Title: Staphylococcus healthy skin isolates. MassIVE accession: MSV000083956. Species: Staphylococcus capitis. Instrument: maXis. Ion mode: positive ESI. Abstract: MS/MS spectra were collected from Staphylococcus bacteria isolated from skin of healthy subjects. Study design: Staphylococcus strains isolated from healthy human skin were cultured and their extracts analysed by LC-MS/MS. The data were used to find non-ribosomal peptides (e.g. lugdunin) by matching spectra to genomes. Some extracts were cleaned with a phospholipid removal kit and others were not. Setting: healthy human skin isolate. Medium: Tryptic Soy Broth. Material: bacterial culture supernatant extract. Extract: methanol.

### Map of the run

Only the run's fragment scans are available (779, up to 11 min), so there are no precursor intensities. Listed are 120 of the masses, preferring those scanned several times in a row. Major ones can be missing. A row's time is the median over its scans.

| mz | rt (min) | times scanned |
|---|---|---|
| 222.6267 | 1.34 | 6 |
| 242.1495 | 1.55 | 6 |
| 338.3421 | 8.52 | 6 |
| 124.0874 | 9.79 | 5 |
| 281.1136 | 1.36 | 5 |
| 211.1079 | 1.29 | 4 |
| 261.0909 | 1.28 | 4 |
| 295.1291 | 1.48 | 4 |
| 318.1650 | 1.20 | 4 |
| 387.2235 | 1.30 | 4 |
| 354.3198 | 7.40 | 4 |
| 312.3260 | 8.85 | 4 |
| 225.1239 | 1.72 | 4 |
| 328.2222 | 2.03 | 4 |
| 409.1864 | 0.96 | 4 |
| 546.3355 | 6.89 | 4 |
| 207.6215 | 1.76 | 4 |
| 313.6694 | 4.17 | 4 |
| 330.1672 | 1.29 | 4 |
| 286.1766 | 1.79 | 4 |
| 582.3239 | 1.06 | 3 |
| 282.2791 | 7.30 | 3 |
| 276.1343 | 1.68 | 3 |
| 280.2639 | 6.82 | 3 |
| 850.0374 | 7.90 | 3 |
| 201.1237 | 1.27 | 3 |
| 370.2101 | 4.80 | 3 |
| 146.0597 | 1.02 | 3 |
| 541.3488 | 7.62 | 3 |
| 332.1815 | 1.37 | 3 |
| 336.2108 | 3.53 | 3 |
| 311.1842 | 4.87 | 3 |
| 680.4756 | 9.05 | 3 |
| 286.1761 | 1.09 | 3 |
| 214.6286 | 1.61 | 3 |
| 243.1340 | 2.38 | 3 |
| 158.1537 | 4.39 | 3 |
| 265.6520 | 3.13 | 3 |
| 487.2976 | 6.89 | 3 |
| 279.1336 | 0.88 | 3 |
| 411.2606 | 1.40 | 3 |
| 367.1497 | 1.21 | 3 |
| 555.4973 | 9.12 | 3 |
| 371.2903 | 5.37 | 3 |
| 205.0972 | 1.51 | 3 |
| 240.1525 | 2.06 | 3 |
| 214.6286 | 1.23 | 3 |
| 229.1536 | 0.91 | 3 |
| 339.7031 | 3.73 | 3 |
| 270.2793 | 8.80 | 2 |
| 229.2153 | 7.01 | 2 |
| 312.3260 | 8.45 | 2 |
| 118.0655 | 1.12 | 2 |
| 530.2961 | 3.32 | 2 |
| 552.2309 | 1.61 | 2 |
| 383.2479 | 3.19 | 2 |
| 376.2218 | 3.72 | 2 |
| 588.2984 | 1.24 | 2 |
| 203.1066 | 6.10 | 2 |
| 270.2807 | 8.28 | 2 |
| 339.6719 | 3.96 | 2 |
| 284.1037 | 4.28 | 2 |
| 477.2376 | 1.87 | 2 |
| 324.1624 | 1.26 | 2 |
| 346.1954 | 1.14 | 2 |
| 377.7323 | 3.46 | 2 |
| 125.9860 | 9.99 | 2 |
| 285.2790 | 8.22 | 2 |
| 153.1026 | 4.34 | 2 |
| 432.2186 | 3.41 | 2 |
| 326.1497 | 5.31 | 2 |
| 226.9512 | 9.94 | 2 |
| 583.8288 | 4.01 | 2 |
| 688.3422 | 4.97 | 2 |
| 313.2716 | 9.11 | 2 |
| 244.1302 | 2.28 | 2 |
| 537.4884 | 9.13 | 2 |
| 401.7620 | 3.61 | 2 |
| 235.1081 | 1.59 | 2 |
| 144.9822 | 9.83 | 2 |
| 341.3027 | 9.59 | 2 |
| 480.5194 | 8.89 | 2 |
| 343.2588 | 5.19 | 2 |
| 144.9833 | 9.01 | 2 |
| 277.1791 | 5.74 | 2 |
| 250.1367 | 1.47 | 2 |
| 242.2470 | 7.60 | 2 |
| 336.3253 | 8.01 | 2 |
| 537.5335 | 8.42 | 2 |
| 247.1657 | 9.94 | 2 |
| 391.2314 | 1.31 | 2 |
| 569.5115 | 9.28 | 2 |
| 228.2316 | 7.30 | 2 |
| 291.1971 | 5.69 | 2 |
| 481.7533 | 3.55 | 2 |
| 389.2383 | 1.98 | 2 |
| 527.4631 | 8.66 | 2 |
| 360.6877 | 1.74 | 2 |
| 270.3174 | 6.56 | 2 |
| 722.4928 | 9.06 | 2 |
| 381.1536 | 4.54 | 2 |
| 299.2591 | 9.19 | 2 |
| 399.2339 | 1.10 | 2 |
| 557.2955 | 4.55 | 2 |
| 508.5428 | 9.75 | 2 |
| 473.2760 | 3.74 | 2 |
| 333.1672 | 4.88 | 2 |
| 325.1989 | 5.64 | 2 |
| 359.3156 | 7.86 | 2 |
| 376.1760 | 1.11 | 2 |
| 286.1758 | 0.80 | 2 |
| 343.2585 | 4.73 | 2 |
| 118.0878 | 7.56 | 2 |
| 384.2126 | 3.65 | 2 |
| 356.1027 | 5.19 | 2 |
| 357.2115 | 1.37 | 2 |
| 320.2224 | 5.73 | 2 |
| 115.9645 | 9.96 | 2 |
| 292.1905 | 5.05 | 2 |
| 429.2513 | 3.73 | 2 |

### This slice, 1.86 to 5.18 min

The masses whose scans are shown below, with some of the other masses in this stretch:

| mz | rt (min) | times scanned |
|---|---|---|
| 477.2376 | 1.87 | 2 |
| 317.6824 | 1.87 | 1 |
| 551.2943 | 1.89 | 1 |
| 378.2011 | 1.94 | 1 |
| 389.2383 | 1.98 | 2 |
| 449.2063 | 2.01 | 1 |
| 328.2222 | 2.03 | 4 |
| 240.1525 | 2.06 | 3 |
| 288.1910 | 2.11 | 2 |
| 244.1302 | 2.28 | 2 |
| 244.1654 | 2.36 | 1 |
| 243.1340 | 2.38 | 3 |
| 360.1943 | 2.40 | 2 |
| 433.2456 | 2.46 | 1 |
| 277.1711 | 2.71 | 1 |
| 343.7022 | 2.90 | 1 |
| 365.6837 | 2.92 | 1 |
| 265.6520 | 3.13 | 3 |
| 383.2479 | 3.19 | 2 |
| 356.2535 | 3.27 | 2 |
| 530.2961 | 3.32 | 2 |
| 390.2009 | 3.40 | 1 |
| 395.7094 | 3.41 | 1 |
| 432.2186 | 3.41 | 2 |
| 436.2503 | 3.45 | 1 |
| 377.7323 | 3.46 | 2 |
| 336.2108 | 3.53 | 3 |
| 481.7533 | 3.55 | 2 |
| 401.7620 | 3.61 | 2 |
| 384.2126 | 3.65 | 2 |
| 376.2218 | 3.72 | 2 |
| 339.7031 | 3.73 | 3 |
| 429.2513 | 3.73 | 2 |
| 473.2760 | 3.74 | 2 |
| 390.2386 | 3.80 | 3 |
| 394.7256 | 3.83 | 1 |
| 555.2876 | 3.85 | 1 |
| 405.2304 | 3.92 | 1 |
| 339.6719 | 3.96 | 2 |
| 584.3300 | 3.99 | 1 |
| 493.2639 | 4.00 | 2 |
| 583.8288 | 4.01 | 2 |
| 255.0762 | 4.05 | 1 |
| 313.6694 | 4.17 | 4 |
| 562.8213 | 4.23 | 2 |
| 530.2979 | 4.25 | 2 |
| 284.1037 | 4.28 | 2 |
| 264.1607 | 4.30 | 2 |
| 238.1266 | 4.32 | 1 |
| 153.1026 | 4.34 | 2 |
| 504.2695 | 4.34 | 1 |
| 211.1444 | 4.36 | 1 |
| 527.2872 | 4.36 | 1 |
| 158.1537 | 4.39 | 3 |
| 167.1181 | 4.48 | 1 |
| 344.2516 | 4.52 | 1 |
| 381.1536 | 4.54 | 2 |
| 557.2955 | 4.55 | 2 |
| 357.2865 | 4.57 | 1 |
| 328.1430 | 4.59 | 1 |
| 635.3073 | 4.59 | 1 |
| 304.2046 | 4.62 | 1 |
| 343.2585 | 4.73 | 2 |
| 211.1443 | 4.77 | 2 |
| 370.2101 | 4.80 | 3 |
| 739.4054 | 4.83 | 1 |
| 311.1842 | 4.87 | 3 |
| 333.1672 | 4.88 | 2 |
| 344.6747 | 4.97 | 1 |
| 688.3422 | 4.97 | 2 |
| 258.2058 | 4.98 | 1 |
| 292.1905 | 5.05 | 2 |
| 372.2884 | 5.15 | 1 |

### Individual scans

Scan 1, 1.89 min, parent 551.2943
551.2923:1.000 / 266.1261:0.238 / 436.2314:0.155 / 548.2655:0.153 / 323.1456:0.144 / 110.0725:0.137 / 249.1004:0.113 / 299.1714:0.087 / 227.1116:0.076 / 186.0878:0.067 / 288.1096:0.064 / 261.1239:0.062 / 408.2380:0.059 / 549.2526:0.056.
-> Likely formula C24H38N8O7 ([M+H]+, ion C24H39N8O7+). This scan alone may not settle the call. (p = 0.81).
Chance of each structure for C24H38N8O7 [M+H]+:
  CCC(C)C(NC(=O)CNC(=O)C(CCC(N)=O)NC(=O)C(N)Cc1cnc[nH]1)C(=O)N1CCCC1C(=O)O (in silico): 0.07
  CC(C)CC(NC(=O)CNC(=O)C(CCC(N)=O)NC(=O)C(N)Cc1cnc[nH]1)C(=O)N1CCCC1C(=O)O (in silico): 0.03
  not listed: 0.90
Assigned peaks:
  m/z 186.0878 C7H12N3O3+

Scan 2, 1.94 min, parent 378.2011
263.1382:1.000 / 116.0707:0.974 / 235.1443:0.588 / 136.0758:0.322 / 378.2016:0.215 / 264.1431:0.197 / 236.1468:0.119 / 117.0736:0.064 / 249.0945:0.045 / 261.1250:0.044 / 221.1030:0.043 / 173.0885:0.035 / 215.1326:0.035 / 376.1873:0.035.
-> Likely formula C19H27N3O5 ([M+H]+, ion C19H28N3O5+). (p = 0.94). Class: Carboxylic acids and derivatives.
Chance of each structure for C19H27N3O5 [M+H]+:
  Val-Tyr-Pro, CC(C)C(N)C(=O)NC(Cc1ccc(O)cc1)C(=O)N1CCCC1C(=O)O: 0.13
  Tyr-Val-Pro, CC(C)C(NC(=O)C(N)Cc1ccc(O)cc1)C(=O)N1CCCC1C(=O)O: 0.04
  not listed: 0.83
Assigned peaks:
  m/z 378.2016 precursor
  m/z 263.1382 C14H19N2O3+
  m/z 261.1250 C14H17N2O3+
  m/z 235.1443 C13H19N2O2+
  m/z 136.0758 C8H10NO+
  m/z 116.0707 C5H10NO2+

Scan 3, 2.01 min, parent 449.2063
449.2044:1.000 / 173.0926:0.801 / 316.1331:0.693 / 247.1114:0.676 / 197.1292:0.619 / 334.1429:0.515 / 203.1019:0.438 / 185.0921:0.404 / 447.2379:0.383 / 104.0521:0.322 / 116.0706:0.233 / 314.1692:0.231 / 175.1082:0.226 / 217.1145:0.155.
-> Likely formula C18H32N4O7S ([M+H]+, ion C18H33N4O7S+). (p = 0.96). Class: Carboxylic acids and derivatives.
Chance of each structure for C18H32N4O7S [M+H]+:
  CSCCC(NC(=O)C(NC(=O)C(N)C(C)O)C(C)O)C(=O)N1CCCC1C(=O)O: 0.43
  not listed: 0.57
Assigned peaks:
  m/z 449.2044 precursor
  m/z 316.1331 C13H22N3O4S+
  m/z 314.1692 C14H24N3O5+
  m/z 247.1114 C10H19N2O3S+
  m/z 203.1019 C8H15N2O4+
  m/z 197.1292 C10H17N2O2+
  m/z 185.0921 C8H13N2O3+
  m/z 175.1082 C7H15N2O3+
  m/z 173.0926 C7H13N2O3+
  m/z 116.0706 C5H10NO2+
  m/z 104.0521 C4H10NS+

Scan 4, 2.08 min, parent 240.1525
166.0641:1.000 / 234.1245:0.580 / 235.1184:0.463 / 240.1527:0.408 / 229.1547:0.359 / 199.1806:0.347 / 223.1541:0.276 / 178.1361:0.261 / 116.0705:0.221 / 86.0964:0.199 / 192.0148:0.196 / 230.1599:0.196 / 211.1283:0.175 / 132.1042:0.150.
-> Low-mass fragments fit 86.0964 C5H12N+.

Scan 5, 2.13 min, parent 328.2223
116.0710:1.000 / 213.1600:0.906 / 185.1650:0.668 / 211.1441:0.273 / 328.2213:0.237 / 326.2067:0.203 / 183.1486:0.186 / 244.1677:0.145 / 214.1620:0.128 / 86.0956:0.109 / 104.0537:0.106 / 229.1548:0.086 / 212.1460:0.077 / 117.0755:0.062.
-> Likely formula C16H29N3O4 ([M+H]+, ion C16H30N3O4+). (p = 0.95). Class: Carboxylic acids and derivatives.
Chance of each structure for C16H29N3O4 [M+H]+:
  Val-Leu-Pro, CC(C)CC(NC(=O)C(N)C(C)C)C(=O)N1CCCC1C(=O)O: 0.29
  Val-Ile-Pro, CCC(C)C(NC(=O)C(N)C(C)C)C(=O)N1CCCC1C(=O)O: 0.14
  Ile-Val-Pro, CCC(C)C(N)C(=O)NC(C(=O)N1CCCC1C(=O)O)C(C)C: 0.06
  Leu-Val-Pro, CC(C)CC(N)C(=O)NC(C(=O)N1CCCC1C(=O)O)C(C)C: 0.05
  not listed: 0.46
Assigned peaks:
  m/z 328.2213 precursor
  m/z 229.1548 C11H21N2O3+ loss of C5H9NO
  m/z 213.1600 C11H21N2O2+
  m/z 211.1441 C11H19N2O2+
  m/z 185.1650 C10H21N2O+
  m/z 183.1486 C10H19N2O+
  m/z 116.0710 C5H10NO2+
  m/z 86.0956 C5H12N+

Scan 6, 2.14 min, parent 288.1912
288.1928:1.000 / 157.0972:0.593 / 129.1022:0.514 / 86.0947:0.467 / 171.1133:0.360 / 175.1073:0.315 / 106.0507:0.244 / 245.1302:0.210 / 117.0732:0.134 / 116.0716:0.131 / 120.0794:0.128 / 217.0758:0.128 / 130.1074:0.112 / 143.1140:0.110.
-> Tentative composition C13H26N3O4+. (p = 0.57).
Chance of each structure for C13H25N3O4 [M+H]+:
  Gly-Val-Leu, CC(C)CC(NC(=O)C(NC(=O)CN)C(C)C)C(=O)O: 0.05
  Ile-Gly-Val, CCC(C)C(N)C(=O)NCC(=O)NC(C(=O)O)C(C)C: 0.04
  Gly-Ile-Val, CCC(C)C(NC(=O)CN)C(=O)NC(C(=O)O)C(C)C: 0.04
  Leu-Gly-Val, CC(C)CC(N)C(=O)NCC(=O)NC(C(=O)O)C(C)C: 0.03
  not listed: 0.84
Assigned peaks:
  m/z 288.1928 precursor
  m/z 175.1073 C7H15N2O3+
  m/z 171.1133 C8H15N2O2+
  m/z 157.0972 C7H13N2O2+
  m/z 129.1022 C6H13N2O+
  m/z 120.0794 C8H10N+
  m/z 116.0716 C5H10NO2+
  m/z 106.0507 C3H8NO3+
  m/z 86.0947 C5H12N+

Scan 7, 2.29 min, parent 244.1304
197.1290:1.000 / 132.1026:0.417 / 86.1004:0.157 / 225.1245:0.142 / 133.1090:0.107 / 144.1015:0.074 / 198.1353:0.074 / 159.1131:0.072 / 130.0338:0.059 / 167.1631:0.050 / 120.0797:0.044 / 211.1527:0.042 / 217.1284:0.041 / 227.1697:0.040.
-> Tentative composition C10H18N3O4+.

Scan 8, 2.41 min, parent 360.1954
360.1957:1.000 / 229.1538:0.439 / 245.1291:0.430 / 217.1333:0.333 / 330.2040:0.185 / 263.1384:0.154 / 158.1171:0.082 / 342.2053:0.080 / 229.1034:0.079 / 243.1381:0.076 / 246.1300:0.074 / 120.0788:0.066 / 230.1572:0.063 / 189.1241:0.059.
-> Tentatively Pro-Phe-Pro, O=C(NC(Cc1ccccc1)C(=O)N1CCCC1C(=O)O)C1CCCN1 or a related isomer (C19H25N3O4, [M+H]+). (p = 0.64). Class: Polypeptides. This scan alone may not settle the call.
Assigned peaks:
  m/z 263.1384 C14H19N2O3+ loss of C5H7NO
  m/z 245.1291 C14H17N2O2+
  m/z 243.1381 C16H19O2+
  m/z 229.1538 C11H21N2O3+
  m/z 229.1034 C18H13+
  m/z 217.1333 C13H17N2O+
  m/z 189.1241 C8H17N2O3+
  m/z 158.1171 C8H16NO2+
  m/z 120.0788 C8H10N+

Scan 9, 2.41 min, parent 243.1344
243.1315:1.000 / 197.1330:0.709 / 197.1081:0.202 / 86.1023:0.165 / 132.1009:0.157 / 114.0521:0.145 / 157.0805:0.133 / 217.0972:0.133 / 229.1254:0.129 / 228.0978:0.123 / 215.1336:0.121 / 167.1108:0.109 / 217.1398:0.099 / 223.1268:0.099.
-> Ion formula C11H19N2O4+; adduct and structure open. This scan alone may not settle the call. Much of the strong signal is not assigned to this ion.

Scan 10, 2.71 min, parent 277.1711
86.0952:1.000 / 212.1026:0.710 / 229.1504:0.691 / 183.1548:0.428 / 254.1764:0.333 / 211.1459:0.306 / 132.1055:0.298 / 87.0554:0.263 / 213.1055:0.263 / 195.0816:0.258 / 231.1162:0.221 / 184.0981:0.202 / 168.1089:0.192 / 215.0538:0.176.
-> Low-mass fragments fit 87.0554 C3H7N2O+, 86.0952 C5H12N+.

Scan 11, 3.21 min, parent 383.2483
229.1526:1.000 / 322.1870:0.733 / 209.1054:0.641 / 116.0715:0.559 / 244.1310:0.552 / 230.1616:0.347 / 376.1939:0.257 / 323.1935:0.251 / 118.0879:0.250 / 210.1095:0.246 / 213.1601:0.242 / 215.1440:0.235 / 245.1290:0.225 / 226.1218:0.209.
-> Low-mass fragments fit 118.0879 C5H12NO2+, 116.0715 C5H10NO2+.

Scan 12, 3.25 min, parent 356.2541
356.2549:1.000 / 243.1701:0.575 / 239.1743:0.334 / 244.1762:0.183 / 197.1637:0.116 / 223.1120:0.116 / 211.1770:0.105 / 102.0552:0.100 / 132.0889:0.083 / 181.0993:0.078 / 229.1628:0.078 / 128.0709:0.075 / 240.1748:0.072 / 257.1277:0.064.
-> Likely formula C18H33N3O4 ([M+H]+, ion C18H34N3O4+). (p = 0.75). Class: Carboxylic acids and derivatives. This scan alone may not settle the call.
Assigned peaks:
  m/z 356.2549 precursor
  m/z 243.1701 C12H23N2O3+
  m/z 239.1743 C13H23N2O2+
  m/z 197.1637 C11H21N2O+
  m/z 181.0993 C14H13+
  m/z 128.0709 C6H10NO2+
  m/z 102.0552 C4H8NO2+

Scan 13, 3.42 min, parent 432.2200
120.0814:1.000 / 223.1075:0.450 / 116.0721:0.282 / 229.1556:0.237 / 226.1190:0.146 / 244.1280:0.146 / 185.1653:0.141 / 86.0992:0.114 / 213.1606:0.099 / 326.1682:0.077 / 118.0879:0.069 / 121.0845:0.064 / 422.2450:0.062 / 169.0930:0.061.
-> Low-mass fragments fit 118.0879 C5H12NO2+, 116.0721 C5H10NO2+.

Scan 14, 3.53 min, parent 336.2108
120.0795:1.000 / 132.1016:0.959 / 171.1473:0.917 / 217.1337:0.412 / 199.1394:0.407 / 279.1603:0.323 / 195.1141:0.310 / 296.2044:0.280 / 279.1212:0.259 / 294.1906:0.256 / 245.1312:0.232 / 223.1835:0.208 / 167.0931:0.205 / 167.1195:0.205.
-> Low-mass fragments fit 167.1195 C9H15N2O+.

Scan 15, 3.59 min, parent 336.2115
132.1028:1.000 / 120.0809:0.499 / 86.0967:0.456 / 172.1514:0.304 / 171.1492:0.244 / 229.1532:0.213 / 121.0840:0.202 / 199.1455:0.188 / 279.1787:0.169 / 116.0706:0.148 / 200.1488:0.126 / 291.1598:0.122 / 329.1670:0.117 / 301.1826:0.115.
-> Low-mass fragments fit 116.0706 C5H10NO2+, 86.0967 C5H12N+.

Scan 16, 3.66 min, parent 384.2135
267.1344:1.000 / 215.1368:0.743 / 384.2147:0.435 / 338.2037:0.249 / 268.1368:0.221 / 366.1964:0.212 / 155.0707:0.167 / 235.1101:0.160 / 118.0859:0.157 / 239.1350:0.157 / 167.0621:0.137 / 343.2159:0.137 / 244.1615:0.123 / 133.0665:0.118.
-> Likely formula C18H29N3O6 ([M+H]+, ion C18H30N3O6+). This scan alone may not settle the call. (p = 0.89).
Assigned peaks:
  m/z 384.2147 precursor
  m/z 338.2037 C17H28N3O4+ loss of CH2O2
  m/z 267.1344 C13H19N2O4+
  m/z 215.1368 C10H19N2O3+
  m/z 155.0707 C8H11O3+
  m/z 133.0665 C9H9O+
  m/z 118.0859 C5H12NO2+

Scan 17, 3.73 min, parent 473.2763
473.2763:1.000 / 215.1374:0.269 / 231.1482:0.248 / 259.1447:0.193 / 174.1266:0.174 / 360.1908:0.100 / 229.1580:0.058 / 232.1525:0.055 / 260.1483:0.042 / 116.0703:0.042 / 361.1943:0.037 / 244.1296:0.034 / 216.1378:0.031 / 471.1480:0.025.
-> Tentative composition C25H37N4O5+. This scan alone may not settle the call. (p = 0.76).
Assigned peaks:
  m/z 473.2763 precursor
  m/z 360.1908 C19H26N3O4+
  m/z 244.1296 C10H18N3O4+
  m/z 231.1482 C14H19N2O+
  m/z 229.1580 C16H21O+
  m/z 215.1374 C10H19N2O3+
  m/z 174.1266 C12H16N+
  m/z 116.0703 C5H10NO2+

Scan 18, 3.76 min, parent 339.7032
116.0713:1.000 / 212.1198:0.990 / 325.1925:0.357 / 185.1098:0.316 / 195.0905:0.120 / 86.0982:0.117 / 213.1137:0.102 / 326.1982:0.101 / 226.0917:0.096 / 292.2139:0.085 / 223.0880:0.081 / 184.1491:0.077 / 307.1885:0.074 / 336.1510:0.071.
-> Low-mass fragments fit 116.0713 C5H10NO2+, 86.0982 C5H12N+.

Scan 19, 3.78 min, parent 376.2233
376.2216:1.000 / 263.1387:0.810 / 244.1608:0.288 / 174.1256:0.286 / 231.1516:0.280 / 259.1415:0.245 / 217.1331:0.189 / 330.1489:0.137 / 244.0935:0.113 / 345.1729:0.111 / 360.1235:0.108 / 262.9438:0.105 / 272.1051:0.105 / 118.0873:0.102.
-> Tentative composition C20H30N3O4+. This scan alone may not settle the call. (p = 0.86).
Assigned peaks:
  m/z 376.2216 precursor
  m/z 263.1387 C14H19N2O3+
  m/z 259.1415 C15H19N2O2+
  m/z 231.1516 C14H19N2O+
  m/z 217.1331 C13H17N2O+
  m/z 118.0873 C5H12NO2+

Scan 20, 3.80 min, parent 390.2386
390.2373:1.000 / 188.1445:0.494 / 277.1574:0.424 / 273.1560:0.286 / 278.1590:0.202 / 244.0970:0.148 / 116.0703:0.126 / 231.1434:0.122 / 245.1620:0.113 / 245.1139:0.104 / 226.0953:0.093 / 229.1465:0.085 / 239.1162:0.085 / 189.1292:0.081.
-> Tentative composition C21H32N3O4+. This scan alone may not settle the call. (p = 0.75).
Assigned peaks:
  m/z 390.2373 precursor
  m/z 244.0970 C14H14NO3+
  m/z 189.1292 C13H17O+
  m/z 188.1445 C13H18N+
  m/z 116.0703 C5H10NO2+

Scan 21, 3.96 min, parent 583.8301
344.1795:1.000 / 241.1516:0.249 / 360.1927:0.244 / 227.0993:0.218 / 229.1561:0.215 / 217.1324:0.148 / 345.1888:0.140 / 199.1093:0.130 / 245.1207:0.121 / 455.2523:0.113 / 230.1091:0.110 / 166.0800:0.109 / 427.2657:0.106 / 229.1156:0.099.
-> No annotation.

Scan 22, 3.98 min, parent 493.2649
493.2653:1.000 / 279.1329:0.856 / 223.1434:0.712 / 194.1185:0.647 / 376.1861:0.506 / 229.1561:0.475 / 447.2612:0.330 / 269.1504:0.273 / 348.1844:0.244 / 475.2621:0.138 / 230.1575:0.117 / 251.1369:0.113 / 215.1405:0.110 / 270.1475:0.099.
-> Likely formula C24H36N4O7 ([M+H]+, ion C24H37N4O7+). This scan alone may not settle the call. (p = 0.81).
Assigned peaks:
  m/z 493.2653 precursor
  m/z 447.2612 C23H35N4O5+ loss of CH2O2
  m/z 376.1861 C19H26N3O5+
  m/z 279.1329 C14H19N2O4+
  m/z 223.1434 C12H19N2O2+
  m/z 194.1185 C11H16NO2+

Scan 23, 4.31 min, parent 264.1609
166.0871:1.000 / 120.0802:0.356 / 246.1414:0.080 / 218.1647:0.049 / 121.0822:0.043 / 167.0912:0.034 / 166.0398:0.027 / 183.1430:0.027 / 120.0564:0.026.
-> [M+H]+ of C15H21NO3; best candidate, uncertain: Phe-C6:0, CCCCCC(=O)NC(Cc1ccccc1)C(=O)O. (p = 0.64). Class: Carboxylic acids and derivatives.
Chance of each structure for C15H21NO3 [M+H]+:
  Phe-C6:0, CCCCCC(=O)NC(Cc1ccccc1)C(=O)O: 0.64
  2-(4-methylpentanoylamino)-3-phenylpropanoic acid, CC(C)CCC(=O)NC(Cc1ccccc1)C(=O)O: 0.07
  not listed: 0.29
Assigned peaks:
  m/z 166.0871 C9H12NO2+ loss of C6H10O
  m/z 120.0802 C8H10N+

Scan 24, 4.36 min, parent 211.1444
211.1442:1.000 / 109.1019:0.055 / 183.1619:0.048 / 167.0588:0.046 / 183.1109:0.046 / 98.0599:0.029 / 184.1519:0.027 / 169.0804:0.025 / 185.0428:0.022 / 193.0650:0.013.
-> Tentative composition C11H19N2O2+. This scan alone may not settle the call.

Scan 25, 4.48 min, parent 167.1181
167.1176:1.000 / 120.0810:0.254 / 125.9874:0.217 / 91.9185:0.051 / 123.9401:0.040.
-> Tentative composition C9H15N2O+.

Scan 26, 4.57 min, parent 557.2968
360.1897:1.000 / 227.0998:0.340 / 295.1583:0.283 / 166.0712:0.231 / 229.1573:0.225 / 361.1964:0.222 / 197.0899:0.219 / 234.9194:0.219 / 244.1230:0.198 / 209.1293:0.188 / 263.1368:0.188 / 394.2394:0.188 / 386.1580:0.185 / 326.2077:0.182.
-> Likely formula C29H40N4O7 ([M+H]+, ion C29H41N4O7+). This scan alone may not settle the call. (p = 0.72).
Assigned peaks:
  m/z 394.2394 C25H32NO3+
  m/z 386.1580 C21H24NO6+
  m/z 360.1897 C19H26N3O4+
  m/z 229.1573 C16H21O+
  m/z 209.1293 C11H17N2O2+
  m/z 166.0712 C5H12NO5+

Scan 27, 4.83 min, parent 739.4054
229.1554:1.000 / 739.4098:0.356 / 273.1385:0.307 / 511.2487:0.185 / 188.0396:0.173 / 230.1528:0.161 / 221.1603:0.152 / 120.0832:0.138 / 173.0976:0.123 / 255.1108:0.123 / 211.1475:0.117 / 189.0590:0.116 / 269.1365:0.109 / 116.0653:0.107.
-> Tentative composition C37H55N8O8+. This scan alone may not settle the call. (p = 0.72).
Assigned peaks:
  m/z 739.4098 precursor
  m/z 230.1528 C15H20NO+
  m/z 229.1554 C11H21N2O3+
  m/z 221.1603 C8H21N4O3+
  m/z 211.1475 C16H19+
  m/z 173.0976 C12H13O+

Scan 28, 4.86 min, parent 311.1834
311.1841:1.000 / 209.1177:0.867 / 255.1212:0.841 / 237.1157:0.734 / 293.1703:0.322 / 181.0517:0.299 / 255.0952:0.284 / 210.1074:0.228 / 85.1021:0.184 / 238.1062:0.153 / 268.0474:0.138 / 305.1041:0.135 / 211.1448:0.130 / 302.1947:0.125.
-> Tentative composition C17H27O5+. This scan alone may not settle the call.

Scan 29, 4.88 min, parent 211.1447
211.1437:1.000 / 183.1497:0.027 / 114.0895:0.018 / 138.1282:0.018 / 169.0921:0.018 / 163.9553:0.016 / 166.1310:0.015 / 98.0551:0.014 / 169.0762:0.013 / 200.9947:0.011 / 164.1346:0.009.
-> Tentatively Cyclo(proline-leucine), CC(C)CC1NC(=O)C2CCCN2C1=O or a related isomer (C11H18N2O2, [M+H]+).

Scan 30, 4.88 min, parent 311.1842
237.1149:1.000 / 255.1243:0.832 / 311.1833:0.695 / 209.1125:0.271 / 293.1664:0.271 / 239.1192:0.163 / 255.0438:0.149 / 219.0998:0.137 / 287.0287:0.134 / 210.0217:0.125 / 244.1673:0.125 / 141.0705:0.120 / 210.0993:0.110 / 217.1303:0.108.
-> Tentative composition C17H27O5+. This scan alone may not settle the call. Much of the strong signal is not assigned to this ion.

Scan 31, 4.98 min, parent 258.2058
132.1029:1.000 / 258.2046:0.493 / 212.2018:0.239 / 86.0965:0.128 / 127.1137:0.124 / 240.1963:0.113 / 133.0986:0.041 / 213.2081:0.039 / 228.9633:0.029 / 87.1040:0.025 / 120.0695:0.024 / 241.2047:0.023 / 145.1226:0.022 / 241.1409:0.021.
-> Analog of N-acetyl-l-leucine (CC(=O)NC(CC(C)C)C(=O)O); mass difference +84.0939, +C6H12. That gives C14H27NO3 ([M+H]+). The formula is firmer than the structure.
Assigned peaks:
  m/z 258.2046 precursor
  m/z 240.1963 C14H26NO2+ loss of H2O
  m/z 212.2018 C13H26NO+ loss of CH2O2
  m/z 132.1029 C6H14NO2+
  m/z 86.0965 C5H12N+

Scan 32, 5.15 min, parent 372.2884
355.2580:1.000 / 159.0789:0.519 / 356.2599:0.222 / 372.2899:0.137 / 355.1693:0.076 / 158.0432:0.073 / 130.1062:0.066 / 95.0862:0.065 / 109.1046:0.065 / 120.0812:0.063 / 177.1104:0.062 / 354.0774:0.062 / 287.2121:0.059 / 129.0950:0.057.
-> Likely formula C19H37N3O4 ([M+H]+, ion C19H38N3O4+). This scan alone may not settle the call. (p = 0.81).
Assigned peaks:
  m/z 355.2580 C19H35N2O4+ loss of NH3
  m/z 287.2121 C18H27N2O+
  m/z 158.0432 C6H8NO4+
  m/z 120.0812 C8H10N+
  m/z 95.0862 C7H11+

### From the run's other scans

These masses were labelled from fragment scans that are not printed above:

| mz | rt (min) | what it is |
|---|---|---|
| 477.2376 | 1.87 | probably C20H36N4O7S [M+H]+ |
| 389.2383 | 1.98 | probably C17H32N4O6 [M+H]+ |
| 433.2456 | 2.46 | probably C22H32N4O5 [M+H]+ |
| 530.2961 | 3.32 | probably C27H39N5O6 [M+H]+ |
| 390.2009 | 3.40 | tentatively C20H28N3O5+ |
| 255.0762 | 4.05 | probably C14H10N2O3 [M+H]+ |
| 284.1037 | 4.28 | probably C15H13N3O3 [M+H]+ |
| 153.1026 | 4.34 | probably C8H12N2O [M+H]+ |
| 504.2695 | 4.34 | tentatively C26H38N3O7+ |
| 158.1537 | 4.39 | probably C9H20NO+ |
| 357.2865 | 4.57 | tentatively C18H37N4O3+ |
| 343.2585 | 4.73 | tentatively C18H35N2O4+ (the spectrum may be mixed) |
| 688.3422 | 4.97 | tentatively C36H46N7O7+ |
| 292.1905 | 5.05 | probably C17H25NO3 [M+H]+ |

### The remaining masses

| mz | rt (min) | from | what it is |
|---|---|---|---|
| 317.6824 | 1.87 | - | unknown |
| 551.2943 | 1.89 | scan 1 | probably C24H38N8O7 [M+H]+ |
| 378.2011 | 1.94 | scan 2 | probably C19H27N3O5 [M+H]+ |
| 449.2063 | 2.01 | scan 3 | probably C18H32N4O7S [M+H]+ |
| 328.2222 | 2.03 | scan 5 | probably C16H29N3O4 [M+H]+ |
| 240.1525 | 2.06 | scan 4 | unknown |
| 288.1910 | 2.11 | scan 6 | tentatively C13H26N3O4+ |
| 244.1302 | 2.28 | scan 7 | tentatively C10H18N3O4+ |
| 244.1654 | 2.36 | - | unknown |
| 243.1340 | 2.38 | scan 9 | probably C11H19N2O4+ (the spectrum may be mixed) |
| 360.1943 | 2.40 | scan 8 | tentatively Pro-Phe-Pro or an isomer, C19H25N3O4 [M+H]+ |
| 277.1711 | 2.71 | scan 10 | unknown |
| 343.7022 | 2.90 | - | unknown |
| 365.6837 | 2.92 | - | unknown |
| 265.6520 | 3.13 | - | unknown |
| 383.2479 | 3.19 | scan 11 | unknown |
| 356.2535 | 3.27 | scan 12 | probably C18H33N3O4 [M+H]+ |
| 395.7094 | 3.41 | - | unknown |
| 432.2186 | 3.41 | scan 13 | unknown |
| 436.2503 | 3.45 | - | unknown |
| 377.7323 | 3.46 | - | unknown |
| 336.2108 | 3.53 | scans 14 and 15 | unknown |
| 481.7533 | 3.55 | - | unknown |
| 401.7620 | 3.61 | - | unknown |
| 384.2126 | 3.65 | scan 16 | probably C18H29N3O6 [M+H]+ |
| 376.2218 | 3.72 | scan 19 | tentatively C20H30N3O4+ |
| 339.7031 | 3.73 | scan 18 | unknown |
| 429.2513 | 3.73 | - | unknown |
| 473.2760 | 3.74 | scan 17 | tentatively C25H37N4O5+ |
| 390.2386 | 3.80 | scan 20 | tentatively C21H32N3O4+ |
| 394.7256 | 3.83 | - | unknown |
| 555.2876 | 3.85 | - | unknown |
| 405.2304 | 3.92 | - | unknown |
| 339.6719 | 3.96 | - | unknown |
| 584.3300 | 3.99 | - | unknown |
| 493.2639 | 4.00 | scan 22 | probably C24H36N4O7 [M+H]+ |
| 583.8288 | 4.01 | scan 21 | unknown |
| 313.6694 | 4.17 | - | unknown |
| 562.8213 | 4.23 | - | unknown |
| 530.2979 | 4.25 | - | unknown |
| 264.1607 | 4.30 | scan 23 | tentatively Phe-C6:0, C15H21NO3 [M+H]+ |
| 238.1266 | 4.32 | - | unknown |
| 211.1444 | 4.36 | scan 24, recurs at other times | tentatively C11H19N2O2+ (perhaps background, or a peak's tail) |
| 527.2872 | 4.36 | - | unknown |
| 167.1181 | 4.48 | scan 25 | tentatively C9H15N2O+ |
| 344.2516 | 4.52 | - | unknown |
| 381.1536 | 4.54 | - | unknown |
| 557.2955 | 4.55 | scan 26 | probably C29H40N4O7 [M+H]+ |
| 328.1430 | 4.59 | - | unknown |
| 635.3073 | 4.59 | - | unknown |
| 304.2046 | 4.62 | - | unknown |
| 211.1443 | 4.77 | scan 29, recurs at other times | tentatively Cyclo(proline-leucine) or an isomer, C11H18N2O2 [M+H]+ (perhaps background, or a peak's tail) |
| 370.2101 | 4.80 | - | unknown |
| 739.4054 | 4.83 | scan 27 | tentatively C37H55N8O8+ |
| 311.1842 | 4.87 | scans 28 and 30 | tentatively C17H27O5+ |
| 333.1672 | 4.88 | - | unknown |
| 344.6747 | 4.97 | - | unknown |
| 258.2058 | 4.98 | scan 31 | probably C14H27NO3 [M+H]+ |
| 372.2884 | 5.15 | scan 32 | probably C19H37N3O4 [M+H]+ |